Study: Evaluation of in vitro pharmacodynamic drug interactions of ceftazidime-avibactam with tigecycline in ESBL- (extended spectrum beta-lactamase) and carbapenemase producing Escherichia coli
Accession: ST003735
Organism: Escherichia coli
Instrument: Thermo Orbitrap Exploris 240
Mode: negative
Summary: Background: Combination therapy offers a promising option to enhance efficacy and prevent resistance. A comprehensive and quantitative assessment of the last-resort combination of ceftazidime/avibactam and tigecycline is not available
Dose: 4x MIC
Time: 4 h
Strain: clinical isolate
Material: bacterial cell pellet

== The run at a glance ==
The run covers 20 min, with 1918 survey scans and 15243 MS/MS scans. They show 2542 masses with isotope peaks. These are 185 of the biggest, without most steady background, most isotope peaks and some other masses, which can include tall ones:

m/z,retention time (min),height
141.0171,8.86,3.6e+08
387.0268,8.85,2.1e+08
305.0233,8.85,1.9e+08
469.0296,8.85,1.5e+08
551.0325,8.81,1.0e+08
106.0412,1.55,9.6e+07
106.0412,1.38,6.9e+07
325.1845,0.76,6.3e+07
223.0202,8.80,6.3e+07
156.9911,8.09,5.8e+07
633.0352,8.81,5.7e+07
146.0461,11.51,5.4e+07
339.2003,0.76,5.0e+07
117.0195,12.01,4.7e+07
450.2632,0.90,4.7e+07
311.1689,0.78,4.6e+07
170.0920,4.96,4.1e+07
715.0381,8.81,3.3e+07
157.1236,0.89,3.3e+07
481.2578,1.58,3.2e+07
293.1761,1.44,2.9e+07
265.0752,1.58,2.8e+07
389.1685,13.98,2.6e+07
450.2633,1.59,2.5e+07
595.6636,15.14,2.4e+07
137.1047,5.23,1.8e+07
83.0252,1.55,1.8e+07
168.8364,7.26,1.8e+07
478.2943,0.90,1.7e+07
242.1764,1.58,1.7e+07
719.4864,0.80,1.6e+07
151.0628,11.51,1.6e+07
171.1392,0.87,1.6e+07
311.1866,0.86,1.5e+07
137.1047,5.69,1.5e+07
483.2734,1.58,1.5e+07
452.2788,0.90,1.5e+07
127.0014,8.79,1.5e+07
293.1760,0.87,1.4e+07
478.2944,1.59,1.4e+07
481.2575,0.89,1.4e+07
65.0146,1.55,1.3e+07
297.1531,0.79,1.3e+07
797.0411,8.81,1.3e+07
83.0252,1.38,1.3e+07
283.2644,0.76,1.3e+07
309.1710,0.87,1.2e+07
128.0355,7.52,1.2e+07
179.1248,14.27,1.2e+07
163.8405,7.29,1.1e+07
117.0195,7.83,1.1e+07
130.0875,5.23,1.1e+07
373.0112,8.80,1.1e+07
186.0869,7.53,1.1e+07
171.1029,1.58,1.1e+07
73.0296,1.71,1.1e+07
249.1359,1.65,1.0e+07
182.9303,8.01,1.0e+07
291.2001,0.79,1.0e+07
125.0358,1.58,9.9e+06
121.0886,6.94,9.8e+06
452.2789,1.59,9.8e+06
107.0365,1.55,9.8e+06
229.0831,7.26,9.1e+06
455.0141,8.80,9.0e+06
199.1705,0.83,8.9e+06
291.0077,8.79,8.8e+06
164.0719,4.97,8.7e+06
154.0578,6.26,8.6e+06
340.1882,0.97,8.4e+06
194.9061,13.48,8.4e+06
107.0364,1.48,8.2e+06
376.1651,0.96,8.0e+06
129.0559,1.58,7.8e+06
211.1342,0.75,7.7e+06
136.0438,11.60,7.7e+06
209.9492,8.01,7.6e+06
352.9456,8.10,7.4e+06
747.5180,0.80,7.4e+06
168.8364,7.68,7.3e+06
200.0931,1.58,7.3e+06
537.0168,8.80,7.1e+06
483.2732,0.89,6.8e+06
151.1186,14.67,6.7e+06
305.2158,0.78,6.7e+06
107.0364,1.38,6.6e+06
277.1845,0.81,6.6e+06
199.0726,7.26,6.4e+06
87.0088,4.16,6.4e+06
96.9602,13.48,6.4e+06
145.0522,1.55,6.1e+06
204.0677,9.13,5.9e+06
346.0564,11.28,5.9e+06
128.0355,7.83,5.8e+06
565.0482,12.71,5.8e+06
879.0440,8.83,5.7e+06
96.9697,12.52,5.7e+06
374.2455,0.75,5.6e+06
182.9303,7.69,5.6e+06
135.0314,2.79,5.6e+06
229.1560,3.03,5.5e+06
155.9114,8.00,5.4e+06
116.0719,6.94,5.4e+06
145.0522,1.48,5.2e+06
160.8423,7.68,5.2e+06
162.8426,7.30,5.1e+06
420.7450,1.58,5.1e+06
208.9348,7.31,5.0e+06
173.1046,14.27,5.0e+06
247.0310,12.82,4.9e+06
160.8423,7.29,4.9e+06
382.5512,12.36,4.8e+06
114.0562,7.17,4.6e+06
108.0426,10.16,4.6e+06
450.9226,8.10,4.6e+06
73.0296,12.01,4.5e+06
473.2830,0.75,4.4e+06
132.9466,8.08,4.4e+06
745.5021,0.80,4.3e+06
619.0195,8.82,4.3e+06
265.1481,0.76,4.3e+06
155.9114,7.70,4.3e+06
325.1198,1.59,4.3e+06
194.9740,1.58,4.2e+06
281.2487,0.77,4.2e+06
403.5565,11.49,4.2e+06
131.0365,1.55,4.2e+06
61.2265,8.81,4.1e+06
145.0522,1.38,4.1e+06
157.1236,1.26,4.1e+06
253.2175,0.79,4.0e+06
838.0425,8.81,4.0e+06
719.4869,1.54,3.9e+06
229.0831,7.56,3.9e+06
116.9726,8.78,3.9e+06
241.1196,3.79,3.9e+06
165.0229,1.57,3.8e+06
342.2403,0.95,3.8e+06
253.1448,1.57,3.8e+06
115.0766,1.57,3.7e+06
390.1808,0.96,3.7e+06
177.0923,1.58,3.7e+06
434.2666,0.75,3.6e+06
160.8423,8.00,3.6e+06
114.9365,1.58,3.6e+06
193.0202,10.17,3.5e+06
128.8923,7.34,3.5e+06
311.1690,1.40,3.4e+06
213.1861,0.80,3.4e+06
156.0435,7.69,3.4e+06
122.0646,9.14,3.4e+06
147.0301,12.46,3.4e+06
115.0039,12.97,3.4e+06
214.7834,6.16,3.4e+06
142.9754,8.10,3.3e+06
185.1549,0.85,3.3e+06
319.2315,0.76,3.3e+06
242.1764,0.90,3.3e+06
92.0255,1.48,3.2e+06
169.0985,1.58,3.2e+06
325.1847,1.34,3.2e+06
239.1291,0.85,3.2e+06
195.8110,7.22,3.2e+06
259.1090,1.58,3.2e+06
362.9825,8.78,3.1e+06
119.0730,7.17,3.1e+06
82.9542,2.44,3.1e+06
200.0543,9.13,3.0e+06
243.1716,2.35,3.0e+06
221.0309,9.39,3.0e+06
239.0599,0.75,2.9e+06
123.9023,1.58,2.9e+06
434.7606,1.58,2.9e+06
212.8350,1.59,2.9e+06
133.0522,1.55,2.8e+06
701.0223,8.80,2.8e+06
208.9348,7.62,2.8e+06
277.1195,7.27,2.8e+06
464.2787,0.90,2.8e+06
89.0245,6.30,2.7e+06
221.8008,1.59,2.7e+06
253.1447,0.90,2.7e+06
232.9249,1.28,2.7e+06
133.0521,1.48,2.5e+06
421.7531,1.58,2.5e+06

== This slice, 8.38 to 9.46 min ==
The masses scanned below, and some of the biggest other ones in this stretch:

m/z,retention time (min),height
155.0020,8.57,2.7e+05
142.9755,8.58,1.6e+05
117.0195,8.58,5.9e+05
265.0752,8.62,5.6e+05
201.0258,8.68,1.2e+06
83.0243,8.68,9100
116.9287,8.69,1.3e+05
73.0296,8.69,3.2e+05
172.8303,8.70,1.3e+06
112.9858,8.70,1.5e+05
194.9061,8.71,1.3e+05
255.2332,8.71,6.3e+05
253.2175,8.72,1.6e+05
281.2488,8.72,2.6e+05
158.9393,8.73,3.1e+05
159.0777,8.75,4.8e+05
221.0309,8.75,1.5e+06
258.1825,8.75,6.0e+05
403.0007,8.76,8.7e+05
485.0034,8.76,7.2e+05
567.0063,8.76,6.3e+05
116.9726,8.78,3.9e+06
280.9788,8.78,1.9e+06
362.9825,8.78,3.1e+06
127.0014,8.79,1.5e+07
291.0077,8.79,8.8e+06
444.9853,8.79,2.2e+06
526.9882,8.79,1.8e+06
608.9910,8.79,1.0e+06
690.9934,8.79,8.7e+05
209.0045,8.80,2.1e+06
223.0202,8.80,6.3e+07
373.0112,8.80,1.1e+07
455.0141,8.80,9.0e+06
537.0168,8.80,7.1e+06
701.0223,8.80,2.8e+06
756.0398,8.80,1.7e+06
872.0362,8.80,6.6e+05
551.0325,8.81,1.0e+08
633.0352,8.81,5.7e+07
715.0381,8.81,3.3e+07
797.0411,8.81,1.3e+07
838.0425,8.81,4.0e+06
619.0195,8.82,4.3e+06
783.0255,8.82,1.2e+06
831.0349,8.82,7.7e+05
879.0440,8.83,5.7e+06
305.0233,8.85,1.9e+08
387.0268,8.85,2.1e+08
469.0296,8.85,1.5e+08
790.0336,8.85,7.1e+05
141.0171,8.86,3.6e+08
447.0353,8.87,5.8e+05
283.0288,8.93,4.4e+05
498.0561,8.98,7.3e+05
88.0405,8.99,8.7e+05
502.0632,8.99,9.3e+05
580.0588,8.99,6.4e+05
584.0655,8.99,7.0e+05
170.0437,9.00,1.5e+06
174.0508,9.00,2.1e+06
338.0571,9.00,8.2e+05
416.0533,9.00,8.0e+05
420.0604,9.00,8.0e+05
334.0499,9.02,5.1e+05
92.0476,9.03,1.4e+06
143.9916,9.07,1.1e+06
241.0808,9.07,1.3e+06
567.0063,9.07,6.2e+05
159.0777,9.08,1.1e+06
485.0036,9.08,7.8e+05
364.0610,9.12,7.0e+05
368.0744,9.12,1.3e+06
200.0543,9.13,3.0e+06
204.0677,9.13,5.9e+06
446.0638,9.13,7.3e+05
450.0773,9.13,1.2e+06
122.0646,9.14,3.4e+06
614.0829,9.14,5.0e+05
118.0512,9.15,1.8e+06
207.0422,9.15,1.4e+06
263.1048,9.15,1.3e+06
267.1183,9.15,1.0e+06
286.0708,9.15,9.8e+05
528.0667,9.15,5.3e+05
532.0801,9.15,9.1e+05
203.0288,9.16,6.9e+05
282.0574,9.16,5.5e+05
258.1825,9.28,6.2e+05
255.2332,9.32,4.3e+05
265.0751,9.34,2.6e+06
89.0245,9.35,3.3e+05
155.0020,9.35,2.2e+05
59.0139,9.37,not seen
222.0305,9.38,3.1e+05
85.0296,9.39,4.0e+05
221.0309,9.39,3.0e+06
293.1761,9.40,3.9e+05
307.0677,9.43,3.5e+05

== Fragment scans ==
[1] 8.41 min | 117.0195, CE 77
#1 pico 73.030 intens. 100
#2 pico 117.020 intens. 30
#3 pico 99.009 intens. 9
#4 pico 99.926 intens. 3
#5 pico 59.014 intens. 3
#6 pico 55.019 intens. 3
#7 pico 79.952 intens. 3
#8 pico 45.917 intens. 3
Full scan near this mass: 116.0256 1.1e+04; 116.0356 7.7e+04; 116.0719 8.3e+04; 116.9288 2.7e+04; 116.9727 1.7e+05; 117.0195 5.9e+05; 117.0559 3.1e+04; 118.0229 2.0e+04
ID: [M-H]- of C4H6O4, probably Succinic acid, O=C(O)CCC(=O)O. (p = 0.77).
Possible structures for C4H6O4 [M-H]- (probability):
Succinic acid, O=C(O)CCC(=O)O 0.77
other 0.23
Peak assignments:
117.020 = C4H5O4- (precursor)
99.009 = C4H3O3-
73.030 = C3H5O2-

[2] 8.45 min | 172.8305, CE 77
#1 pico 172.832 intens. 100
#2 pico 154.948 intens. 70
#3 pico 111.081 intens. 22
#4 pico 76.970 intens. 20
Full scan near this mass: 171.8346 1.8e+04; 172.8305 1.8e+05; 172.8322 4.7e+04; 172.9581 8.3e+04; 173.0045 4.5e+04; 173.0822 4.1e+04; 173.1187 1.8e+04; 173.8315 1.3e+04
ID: Reads as inorganic or metal-containing ion. A better scan would help confirm this. (p = 0.78) The spectrum may be mixed.

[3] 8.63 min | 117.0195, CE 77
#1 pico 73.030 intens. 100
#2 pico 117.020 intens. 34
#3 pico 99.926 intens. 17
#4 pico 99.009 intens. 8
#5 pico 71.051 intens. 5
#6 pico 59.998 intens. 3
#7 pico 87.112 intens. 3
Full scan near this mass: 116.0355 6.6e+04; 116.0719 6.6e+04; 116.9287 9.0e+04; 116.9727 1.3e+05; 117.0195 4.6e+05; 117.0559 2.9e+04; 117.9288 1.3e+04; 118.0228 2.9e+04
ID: C4H5O4-; most likely C4H6O4 as [M-H]-. No structure assigned. (p = 0.97).
Possible structures for C4H6O4 [M-H]- (probability):
Succinic acid, O=C(O)CCC(=O)O 0.37
other 0.63
Peak assignments:
117.020 = C4H5O4- (precursor)
99.009 = C4H3O3-
73.030 = C3H5O2-

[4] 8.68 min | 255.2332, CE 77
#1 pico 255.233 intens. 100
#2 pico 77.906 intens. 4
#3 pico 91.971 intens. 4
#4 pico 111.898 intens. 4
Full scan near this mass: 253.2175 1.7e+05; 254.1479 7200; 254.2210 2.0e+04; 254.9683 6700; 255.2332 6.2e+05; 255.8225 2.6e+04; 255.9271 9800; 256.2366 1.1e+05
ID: Ion formula C16H31O2-; adduct and structure open.

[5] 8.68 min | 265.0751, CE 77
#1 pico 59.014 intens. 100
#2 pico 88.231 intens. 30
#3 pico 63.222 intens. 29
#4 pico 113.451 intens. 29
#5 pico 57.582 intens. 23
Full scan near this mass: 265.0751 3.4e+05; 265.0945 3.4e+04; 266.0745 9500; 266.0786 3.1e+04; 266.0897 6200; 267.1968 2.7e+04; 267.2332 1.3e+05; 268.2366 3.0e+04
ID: Ion formula C10H17O6S-; adduct and structure open. A better scan would help confirm this. Much of the strong signal is not assigned to this ion.

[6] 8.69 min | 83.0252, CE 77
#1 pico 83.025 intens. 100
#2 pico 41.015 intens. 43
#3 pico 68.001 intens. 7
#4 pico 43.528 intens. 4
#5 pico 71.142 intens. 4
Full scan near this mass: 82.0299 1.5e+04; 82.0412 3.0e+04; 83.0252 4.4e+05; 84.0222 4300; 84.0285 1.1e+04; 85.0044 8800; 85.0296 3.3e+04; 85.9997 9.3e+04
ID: C3H3N2O-; most likely C3H4N2O as [M-H]-. No structure assigned. (p = 0.98).
Possible structures for C3H4N2O [M-H]- (probability):
N-cyanoacetamide, CC(=O)NC#N 0.43
other 0.57
Peak assignments:
83.025 = C3H3N2O- (precursor)
68.001 = C2N2O-•

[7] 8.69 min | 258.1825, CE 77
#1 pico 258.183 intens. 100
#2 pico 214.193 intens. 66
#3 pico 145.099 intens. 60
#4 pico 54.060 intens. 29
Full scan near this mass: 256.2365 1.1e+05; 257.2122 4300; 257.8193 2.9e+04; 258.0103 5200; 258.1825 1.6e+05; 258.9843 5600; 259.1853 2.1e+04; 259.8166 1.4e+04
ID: C12H24N3O3-; most likely C12H25N3O3 as [M-H]-. No structure assigned. (p = 0.73). Class: Carboxylic acids and derivatives.
Possible structures for C12H25N3O3 [M-H]- (probability):
2-amino-6-(6-aminohexanoylamino)hexanoic acid, NCCCCCC(=O)NCCCCC(N)C(=O)O 0.15
CN(C)CCCC(=O)NC(CCCCN)C(=O)O (in silico) 0.07
isoleucyl-lysine, CCC(C)C(N)C(=O)NC(CCCCN)C(=O)O 0.06
leucyllysine, CC(C)CC(N)C(=O)NC(CCCCN)C(=O)O 0.06
CC(=O)NC(CCCCNCCCCN)C(=O)O (in silico) 0.03
other 0.63
Peak assignments:
258.183 = C12H24N3O3- (precursor)
214.193 = C11H24N3O-
145.099 = C6H13N2O2-

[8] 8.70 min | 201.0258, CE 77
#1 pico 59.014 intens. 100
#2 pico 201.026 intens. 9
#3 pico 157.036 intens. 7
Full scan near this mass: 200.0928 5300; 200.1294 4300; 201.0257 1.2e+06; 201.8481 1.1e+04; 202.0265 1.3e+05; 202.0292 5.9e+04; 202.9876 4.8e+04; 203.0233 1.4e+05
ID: Ranked ion formulas (unconfirmed): C5H13O4S2-, score 0.13.

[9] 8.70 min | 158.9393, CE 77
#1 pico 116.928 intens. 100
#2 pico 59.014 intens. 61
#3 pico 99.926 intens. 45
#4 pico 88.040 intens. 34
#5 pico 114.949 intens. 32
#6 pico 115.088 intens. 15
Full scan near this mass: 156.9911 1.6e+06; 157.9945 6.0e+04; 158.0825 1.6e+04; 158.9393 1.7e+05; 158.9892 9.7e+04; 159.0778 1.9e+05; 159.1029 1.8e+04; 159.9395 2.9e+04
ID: Reads as inorganic or metal-containing ion. A better scan would help confirm this. (p = 0.78) The spectrum may be mixed.

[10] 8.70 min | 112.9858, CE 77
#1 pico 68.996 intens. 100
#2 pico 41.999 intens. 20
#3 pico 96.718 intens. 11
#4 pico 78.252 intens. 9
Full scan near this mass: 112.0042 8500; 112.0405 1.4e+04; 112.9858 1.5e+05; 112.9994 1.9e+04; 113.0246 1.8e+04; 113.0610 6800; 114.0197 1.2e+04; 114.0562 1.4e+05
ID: Tentatively Trifluoroacetic acid, O=C(O)C(F)(F)F (C2HF3O2, [M-H]-). (p = 0.52). Class: Carboxylic acids and derivatives.
Possible structures for C2HF3O2 [M-H]- (probability):
Trifluoroacetic acid, O=C(O)C(F)(F)F 0.52
other 0.48
Peak assignments:
68.996 = CF3-

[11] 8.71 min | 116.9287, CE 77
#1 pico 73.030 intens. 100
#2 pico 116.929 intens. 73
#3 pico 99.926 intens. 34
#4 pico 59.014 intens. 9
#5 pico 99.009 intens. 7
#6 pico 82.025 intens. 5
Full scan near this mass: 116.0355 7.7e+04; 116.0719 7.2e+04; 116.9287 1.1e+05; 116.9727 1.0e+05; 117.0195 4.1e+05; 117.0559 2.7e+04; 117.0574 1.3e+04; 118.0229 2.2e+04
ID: Unknown. The spectrum may be mixed.

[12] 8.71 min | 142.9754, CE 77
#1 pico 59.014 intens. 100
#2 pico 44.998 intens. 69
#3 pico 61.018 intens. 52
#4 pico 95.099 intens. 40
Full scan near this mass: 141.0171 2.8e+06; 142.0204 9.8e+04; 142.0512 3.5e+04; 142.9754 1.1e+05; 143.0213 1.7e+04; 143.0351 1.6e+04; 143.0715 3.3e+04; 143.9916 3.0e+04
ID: Likely salt cluster ion: C3H4O4K-. A better scan would help confirm this. (p = 0.95)

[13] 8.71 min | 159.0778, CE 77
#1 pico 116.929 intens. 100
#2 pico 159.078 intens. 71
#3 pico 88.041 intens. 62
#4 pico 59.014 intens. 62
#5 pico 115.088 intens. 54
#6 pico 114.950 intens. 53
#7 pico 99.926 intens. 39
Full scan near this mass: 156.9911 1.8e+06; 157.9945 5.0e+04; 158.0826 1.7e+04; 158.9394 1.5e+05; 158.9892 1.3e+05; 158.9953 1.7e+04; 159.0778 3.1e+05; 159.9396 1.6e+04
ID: Ion formula C6H11N2O3-; adduct and structure open. The spectrum may be mixed.

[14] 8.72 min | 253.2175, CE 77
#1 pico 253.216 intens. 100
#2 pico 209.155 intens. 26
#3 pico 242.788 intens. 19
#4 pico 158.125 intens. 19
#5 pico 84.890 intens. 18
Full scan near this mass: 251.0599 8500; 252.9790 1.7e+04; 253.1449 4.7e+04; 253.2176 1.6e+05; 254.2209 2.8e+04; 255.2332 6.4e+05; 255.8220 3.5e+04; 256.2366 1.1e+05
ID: C16H29O2-; most likely C16H30O2 as [M-H]-. No structure assigned.

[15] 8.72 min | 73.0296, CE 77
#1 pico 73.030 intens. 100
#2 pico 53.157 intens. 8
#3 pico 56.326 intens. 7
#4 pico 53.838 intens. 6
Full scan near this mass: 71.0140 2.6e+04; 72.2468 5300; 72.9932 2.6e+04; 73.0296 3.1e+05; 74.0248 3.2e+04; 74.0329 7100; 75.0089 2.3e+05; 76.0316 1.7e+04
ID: Best ion formula, uncertain: C3H5O2-. A better scan would help confirm this.

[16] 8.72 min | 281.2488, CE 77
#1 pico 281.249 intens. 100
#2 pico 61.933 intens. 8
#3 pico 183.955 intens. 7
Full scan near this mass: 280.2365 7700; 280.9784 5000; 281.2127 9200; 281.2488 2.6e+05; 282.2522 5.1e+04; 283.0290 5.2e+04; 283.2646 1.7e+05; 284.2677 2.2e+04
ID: Best ion formula, uncertain: C18H33O2-. A better scan would help confirm this.

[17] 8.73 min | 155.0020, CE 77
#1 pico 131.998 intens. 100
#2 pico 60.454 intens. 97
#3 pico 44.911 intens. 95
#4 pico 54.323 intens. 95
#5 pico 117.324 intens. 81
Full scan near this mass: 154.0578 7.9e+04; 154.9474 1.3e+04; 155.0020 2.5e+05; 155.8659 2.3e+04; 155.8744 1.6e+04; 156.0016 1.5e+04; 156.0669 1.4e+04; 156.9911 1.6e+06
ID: Best ion formula, uncertain: C3H7O5S-. A better scan would help confirm this. Much of the strong signal is not assigned to this ion.

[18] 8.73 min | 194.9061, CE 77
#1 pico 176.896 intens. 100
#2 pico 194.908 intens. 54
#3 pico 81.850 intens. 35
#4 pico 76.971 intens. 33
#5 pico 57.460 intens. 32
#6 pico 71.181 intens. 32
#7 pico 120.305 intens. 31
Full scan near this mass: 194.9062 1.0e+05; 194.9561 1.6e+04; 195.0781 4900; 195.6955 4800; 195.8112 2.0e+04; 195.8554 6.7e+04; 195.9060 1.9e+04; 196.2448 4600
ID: Reads as inorganic or metal-containing ion. A better scan would help confirm this. (p = 0.78)

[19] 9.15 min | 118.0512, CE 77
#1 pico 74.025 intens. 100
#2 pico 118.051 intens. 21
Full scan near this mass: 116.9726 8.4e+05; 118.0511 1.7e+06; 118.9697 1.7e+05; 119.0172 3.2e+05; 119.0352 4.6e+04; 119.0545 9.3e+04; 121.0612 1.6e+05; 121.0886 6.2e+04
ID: C4H8NO3-; most likely C4H9NO3 as [M-H]-. No structure assigned. (p = 0.98).
Possible structures for C4H9NO3 [M-H]- (probability):
threonine, CC(O)C(N)C(=O)O 0.41
O-methylserine, COCC(N)C(=O)O 0.08
2-hydroxy-N-(1-hydroxyethyl)acetamide, CC(O)NC(=O)CO 0.03
other 0.48
Peak assignments:
118.051 = C4H8NO3- (precursor)
74.025 = C2H4NO2-

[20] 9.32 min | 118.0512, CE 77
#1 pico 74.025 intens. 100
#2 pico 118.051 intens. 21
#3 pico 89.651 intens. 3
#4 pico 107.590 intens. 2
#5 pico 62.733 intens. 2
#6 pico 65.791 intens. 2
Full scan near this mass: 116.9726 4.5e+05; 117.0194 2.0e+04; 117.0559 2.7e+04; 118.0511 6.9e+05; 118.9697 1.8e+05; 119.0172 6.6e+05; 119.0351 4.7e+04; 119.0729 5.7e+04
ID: C4H8NO3-; most likely C4H9NO3 as [M-H]-. No structure assigned. A better scan would help confirm this. (p = 0.91).
Possible structures for C4H9NO3 [M-H]- (probability):
threonine, CC(O)C(N)C(=O)O 0.32
O-methylserine, COCC(N)C(=O)O 0.05
other 0.63
Peak assignments:
118.051 = C4H8NO3- (precursor)
74.025 = C2H4NO2-

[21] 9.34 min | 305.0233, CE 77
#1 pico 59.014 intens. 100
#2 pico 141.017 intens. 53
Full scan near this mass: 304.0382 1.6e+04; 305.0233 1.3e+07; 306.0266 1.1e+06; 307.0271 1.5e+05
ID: Likely salt cluster ion: C8H12O8Na3-. (p = 0.97)

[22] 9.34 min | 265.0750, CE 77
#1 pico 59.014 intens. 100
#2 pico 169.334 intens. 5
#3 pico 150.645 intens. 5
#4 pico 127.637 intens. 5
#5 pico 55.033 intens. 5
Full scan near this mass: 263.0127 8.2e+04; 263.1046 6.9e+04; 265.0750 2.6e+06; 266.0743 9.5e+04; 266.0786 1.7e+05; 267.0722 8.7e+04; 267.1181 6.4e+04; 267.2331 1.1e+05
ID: C10H17O6S-; most likely C10H18O6S as [M-H]-. No structure assigned. A better scan would help confirm this. (p = 0.71).
Peak assignments:
59.014 = C2H3O2-

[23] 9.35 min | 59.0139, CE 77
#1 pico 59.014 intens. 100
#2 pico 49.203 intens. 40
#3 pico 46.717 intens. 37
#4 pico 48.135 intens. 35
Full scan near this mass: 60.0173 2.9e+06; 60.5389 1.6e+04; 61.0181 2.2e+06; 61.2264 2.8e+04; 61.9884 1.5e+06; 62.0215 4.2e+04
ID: Ion formula C2H3O2-; adduct and structure open. A better scan would help confirm this. Much of the strong signal is not assigned to this ion.

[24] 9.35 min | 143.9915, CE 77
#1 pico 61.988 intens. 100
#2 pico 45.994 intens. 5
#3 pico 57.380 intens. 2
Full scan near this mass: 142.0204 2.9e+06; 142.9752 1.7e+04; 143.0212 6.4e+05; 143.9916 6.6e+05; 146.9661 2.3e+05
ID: Likely salt cluster ion: C2H3NO5Na-. A better scan would help confirm this. (p = 0.95)

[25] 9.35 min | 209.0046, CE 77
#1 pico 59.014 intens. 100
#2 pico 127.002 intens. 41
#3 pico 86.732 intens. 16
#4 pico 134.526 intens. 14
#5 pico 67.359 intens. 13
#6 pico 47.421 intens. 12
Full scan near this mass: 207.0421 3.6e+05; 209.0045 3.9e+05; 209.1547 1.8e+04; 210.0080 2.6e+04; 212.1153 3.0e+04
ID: Likely salt cluster ion: C5H7O6Na2-. (p = 0.97)

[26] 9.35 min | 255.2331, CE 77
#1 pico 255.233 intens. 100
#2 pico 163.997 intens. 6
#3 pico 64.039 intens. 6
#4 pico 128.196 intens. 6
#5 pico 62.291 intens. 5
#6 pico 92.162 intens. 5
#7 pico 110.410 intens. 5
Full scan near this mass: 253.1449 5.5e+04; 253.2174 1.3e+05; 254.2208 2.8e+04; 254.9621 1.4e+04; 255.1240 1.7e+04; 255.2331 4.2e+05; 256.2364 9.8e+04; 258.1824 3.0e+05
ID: Best ion formula, uncertain: C16H31O2-. A better scan would help confirm this.

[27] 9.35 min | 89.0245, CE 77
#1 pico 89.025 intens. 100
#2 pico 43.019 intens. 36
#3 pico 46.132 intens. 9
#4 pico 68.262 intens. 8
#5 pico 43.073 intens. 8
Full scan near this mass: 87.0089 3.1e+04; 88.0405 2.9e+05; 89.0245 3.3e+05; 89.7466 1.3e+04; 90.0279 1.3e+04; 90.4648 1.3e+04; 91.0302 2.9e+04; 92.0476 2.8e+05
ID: Ion formula C3H5O3-; adduct and structure open. A better scan would help confirm this. (p = 0.98).
Peak assignments:
89.025 = C3H5O3- (precursor)
43.019 = C2H3O-

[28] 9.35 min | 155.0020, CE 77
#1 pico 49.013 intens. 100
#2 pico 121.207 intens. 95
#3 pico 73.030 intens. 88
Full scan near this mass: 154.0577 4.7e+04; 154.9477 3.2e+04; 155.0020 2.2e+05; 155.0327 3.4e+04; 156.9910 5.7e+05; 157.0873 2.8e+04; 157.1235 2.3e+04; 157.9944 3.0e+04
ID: Best ion formula, uncertain: C3H7O5S-. A better scan would help confirm this. (p = 0.79).
Peak assignments:
73.030 = C3H5O2-
49.013 = CH5S-

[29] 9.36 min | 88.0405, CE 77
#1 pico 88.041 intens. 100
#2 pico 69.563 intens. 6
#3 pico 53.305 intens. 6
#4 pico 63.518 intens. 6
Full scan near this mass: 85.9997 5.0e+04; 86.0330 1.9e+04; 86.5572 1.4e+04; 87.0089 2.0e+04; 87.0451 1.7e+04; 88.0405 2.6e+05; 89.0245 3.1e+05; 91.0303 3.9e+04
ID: Best ion formula, uncertain: C3H6NO2-. A better scan would help confirm this.

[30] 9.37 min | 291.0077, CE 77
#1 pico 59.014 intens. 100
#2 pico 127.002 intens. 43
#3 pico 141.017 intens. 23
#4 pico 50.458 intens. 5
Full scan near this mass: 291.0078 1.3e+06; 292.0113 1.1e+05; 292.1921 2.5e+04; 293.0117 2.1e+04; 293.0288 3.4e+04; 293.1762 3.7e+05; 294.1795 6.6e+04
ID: Ion formula C7H14Cl2N2O4P-; adduct and structure open. A better scan would help confirm this.

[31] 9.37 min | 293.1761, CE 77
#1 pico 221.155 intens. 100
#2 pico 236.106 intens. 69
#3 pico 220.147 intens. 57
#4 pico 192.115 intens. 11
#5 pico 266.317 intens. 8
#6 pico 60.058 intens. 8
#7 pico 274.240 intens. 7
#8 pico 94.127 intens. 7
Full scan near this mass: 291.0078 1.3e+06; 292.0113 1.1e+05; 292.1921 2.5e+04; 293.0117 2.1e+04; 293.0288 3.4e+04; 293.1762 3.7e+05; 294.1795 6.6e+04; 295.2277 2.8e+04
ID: Best formula C15H22O2 as [M+CH3COO]-; not identified further.
Peak assignments:
236.106 = C13H16O4-•
221.155 = C14H21O2-
220.147 = C14H20O2-•
192.115 = C12H16O2-•

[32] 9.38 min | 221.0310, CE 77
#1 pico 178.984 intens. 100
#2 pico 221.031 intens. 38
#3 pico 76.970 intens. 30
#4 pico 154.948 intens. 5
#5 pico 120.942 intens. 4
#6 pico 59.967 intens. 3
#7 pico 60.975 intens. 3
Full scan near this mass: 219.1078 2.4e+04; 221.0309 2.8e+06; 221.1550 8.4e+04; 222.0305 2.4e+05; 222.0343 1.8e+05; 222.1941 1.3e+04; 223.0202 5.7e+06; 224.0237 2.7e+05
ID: Reads as inorganic or metal-containing ion. (p = 0.80)

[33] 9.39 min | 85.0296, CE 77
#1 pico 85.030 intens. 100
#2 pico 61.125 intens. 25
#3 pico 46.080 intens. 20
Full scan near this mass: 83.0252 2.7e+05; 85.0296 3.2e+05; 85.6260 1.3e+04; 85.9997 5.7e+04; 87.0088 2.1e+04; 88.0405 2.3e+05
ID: Ion formula C4H5O2-; adduct and structure open. A better scan would help confirm this.

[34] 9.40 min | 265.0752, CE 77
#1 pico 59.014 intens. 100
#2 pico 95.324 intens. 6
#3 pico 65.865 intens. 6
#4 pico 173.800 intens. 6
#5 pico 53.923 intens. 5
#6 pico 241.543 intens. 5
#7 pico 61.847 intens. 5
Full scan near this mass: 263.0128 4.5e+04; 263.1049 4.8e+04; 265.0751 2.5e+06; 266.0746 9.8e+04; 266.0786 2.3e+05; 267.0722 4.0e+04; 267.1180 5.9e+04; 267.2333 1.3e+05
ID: Best ion formula, uncertain: C10H17O6S-. (p = 0.54).
Peak assignments:
59.014 = C2H3O2-

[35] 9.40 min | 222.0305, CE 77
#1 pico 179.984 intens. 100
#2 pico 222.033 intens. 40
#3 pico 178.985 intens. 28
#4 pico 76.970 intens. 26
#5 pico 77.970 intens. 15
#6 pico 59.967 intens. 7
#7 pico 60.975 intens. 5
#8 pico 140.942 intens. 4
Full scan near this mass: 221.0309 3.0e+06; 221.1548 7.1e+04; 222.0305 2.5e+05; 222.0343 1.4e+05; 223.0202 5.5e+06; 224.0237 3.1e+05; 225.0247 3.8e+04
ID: Reads as inorganic or metal-containing ion. (p = 0.80)

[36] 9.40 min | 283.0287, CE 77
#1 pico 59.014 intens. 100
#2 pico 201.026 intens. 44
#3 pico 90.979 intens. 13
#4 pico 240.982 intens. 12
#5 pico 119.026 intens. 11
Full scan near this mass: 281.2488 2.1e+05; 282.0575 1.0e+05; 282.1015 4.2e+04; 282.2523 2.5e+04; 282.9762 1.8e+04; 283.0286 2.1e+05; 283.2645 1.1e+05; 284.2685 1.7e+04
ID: Neutral losses: C3H6 to 240.982.

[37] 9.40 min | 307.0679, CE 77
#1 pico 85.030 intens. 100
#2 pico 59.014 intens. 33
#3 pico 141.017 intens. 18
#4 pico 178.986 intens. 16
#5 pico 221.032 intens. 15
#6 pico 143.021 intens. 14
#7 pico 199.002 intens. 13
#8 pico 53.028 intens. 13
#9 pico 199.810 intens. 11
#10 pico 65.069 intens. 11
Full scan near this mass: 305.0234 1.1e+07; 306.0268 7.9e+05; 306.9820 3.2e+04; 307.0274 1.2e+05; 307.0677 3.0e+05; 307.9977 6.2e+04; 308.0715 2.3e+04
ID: Best ion formula, uncertain: C11H15O10-. A better scan would help confirm this. (p = 0.81).
Possible structures for C11H16O10 [M-H]- (probability):
diacetyl 2-(2,3-dihydroxypropoxy)-3-hydroxybutanedioate, CC(=O)OC(=O)C(O)C(OCC(O)CO)C(=O)OC(C)=O 0.19
other 0.81
Peak assignments:
221.032 = C7H9O8-
85.030 = C4H5O2-
59.014 = C2H3O2-

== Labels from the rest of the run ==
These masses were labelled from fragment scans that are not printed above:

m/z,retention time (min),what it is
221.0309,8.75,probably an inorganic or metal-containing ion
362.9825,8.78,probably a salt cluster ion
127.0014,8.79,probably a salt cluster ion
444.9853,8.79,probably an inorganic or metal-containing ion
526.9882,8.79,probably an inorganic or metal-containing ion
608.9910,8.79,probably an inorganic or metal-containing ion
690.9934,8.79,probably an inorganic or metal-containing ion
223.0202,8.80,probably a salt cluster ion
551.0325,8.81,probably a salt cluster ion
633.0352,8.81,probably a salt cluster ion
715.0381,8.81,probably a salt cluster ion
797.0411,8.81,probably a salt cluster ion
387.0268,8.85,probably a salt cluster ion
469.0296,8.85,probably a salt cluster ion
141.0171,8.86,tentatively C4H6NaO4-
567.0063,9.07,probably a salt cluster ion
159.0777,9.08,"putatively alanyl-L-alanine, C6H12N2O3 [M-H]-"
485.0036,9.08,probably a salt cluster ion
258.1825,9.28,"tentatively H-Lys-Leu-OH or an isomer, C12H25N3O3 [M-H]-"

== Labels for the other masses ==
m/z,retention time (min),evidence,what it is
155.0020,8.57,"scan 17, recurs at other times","tentatively C3H7O5S- (the spectrum may be mixed) (perhaps background, or a peak's tail)"
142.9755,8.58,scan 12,probably a salt cluster ion
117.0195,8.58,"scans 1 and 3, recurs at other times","likely Succinic acid, C4H6O4 [M-H]- (perhaps background, or a peak's tail)"
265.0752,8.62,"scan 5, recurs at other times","probably C10H17O6S- (the spectrum may be mixed) (perhaps background, or a peak's tail)"
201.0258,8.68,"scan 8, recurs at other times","unassigned (perhaps background, or a peak's tail)"
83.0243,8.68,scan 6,probably C3H4N2O [M-H]-
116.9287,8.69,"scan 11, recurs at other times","unassigned (perhaps background, or a peak's tail)"
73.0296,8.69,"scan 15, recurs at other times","tentatively C3H5O2- (perhaps background, or a peak's tail)"
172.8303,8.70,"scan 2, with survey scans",probably an isotope peak of 170.8335
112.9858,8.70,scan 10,"tentatively Trifluoroacetic acid, C2HF3O2 [M-H]-, usually a lab contaminant"
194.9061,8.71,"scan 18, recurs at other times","probably an inorganic or metal-containing ion (perhaps background, or a peak's tail)"
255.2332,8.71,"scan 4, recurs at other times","probably C16H31O2- (perhaps background, or a peak's tail)"
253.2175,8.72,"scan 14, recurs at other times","probably C16H30O2 [M-H]- (perhaps background, or a peak's tail)"
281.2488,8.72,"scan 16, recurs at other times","tentatively C18H33O2- (perhaps background, or a peak's tail)"
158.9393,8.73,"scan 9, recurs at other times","probably an inorganic or metal-containing ion (perhaps background, or a peak's tail)"
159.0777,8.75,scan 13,probably C6H11N2O3- (the spectrum may be mixed)
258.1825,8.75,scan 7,probably C12H25N3O3 [M-H]-
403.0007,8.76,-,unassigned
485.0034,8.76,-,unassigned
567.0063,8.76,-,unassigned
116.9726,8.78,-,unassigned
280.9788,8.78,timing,probably [M+Cl]- of the molecule that gives 291.0077 (C6H13Cl2N2O2P)
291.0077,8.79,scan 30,"probably C7H14Cl2N2O4P-, which with 305.0233 and 280.9788 fits [M+HCOO]- of C6H13Cl2N2O2P"
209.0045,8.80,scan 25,probably a salt cluster ion
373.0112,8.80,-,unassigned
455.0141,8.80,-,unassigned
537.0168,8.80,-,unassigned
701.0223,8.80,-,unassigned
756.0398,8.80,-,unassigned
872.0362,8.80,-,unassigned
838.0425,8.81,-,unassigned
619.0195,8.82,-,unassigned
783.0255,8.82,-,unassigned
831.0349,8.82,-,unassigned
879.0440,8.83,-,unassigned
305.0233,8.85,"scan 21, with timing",probably [M+CH3COO]- of the molecule that gives 291.0077 (C6H13Cl2N2O2P)
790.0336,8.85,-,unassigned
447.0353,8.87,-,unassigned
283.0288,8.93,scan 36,unassigned
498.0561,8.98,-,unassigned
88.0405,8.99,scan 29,tentatively C3H6NO2-
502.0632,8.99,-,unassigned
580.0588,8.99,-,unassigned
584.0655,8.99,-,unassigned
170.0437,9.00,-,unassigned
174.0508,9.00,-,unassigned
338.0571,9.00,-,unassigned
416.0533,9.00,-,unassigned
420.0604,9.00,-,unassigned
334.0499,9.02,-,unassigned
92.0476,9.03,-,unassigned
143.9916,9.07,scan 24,probably a salt cluster ion
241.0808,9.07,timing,probably [M-H+CH3COONa]- of the molecule that gives 159.0777 (putatively alanyl-L-alanine)
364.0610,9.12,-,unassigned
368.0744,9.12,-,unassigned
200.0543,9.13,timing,probably [M-H+CH3COONa]- of the molecule that gives 118.0512 (C4H9NO3)
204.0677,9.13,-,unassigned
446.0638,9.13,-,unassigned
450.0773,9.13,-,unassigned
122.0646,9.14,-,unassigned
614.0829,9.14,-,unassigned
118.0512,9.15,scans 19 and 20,probably C4H9NO3 [M-H]-
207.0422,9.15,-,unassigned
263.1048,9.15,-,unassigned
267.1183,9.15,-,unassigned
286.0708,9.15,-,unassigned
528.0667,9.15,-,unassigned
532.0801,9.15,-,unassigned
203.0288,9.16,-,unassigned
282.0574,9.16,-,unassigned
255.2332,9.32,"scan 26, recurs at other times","tentatively C16H31O2- (perhaps background, or a peak's tail)"
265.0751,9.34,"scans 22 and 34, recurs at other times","probably C10H18O6S [M-H]- (perhaps background, or a peak's tail)"
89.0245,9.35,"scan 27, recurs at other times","probably C3H5O3- (perhaps background, or a peak's tail)"
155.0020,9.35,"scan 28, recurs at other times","tentatively C3H7O5S- (perhaps background, or a peak's tail)"
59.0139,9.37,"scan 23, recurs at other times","probably C2H3O2- (the spectrum may be mixed) (not in the survey scan, so doubtful) (perhaps background, or a peak's tail)"
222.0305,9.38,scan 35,probably an inorganic or metal-containing ion
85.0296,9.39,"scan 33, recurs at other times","probably C4H5O2- (perhaps background, or a peak's tail)"
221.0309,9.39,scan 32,probably an inorganic or metal-containing ion
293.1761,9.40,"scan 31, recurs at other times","probably C15H22O2 [M+CH3COO]- (perhaps background, or a peak's tail)"
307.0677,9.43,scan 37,tentatively C11H15O10-

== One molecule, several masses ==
- At 8.79 min, 3 masses probably come from one molecule, C6H13Cl2N2O2P: 291.0077 [M+HCOO]-, 305.0233 [M+CH3COO]- and 280.9788 [M+Cl]-.
- At 9.08 min, 2 masses probably come from one molecule, putatively alanyl-L-alanine (C6H12N2O3): 159.0777 [M-H]- and 241.0808 [M-H+CH3COONa]-.
- At 9.15 min, 2 masses probably come from one molecule, C4H9NO3: 118.0512 [M-H]- and 200.0543 [M-H+CH3COONa]-.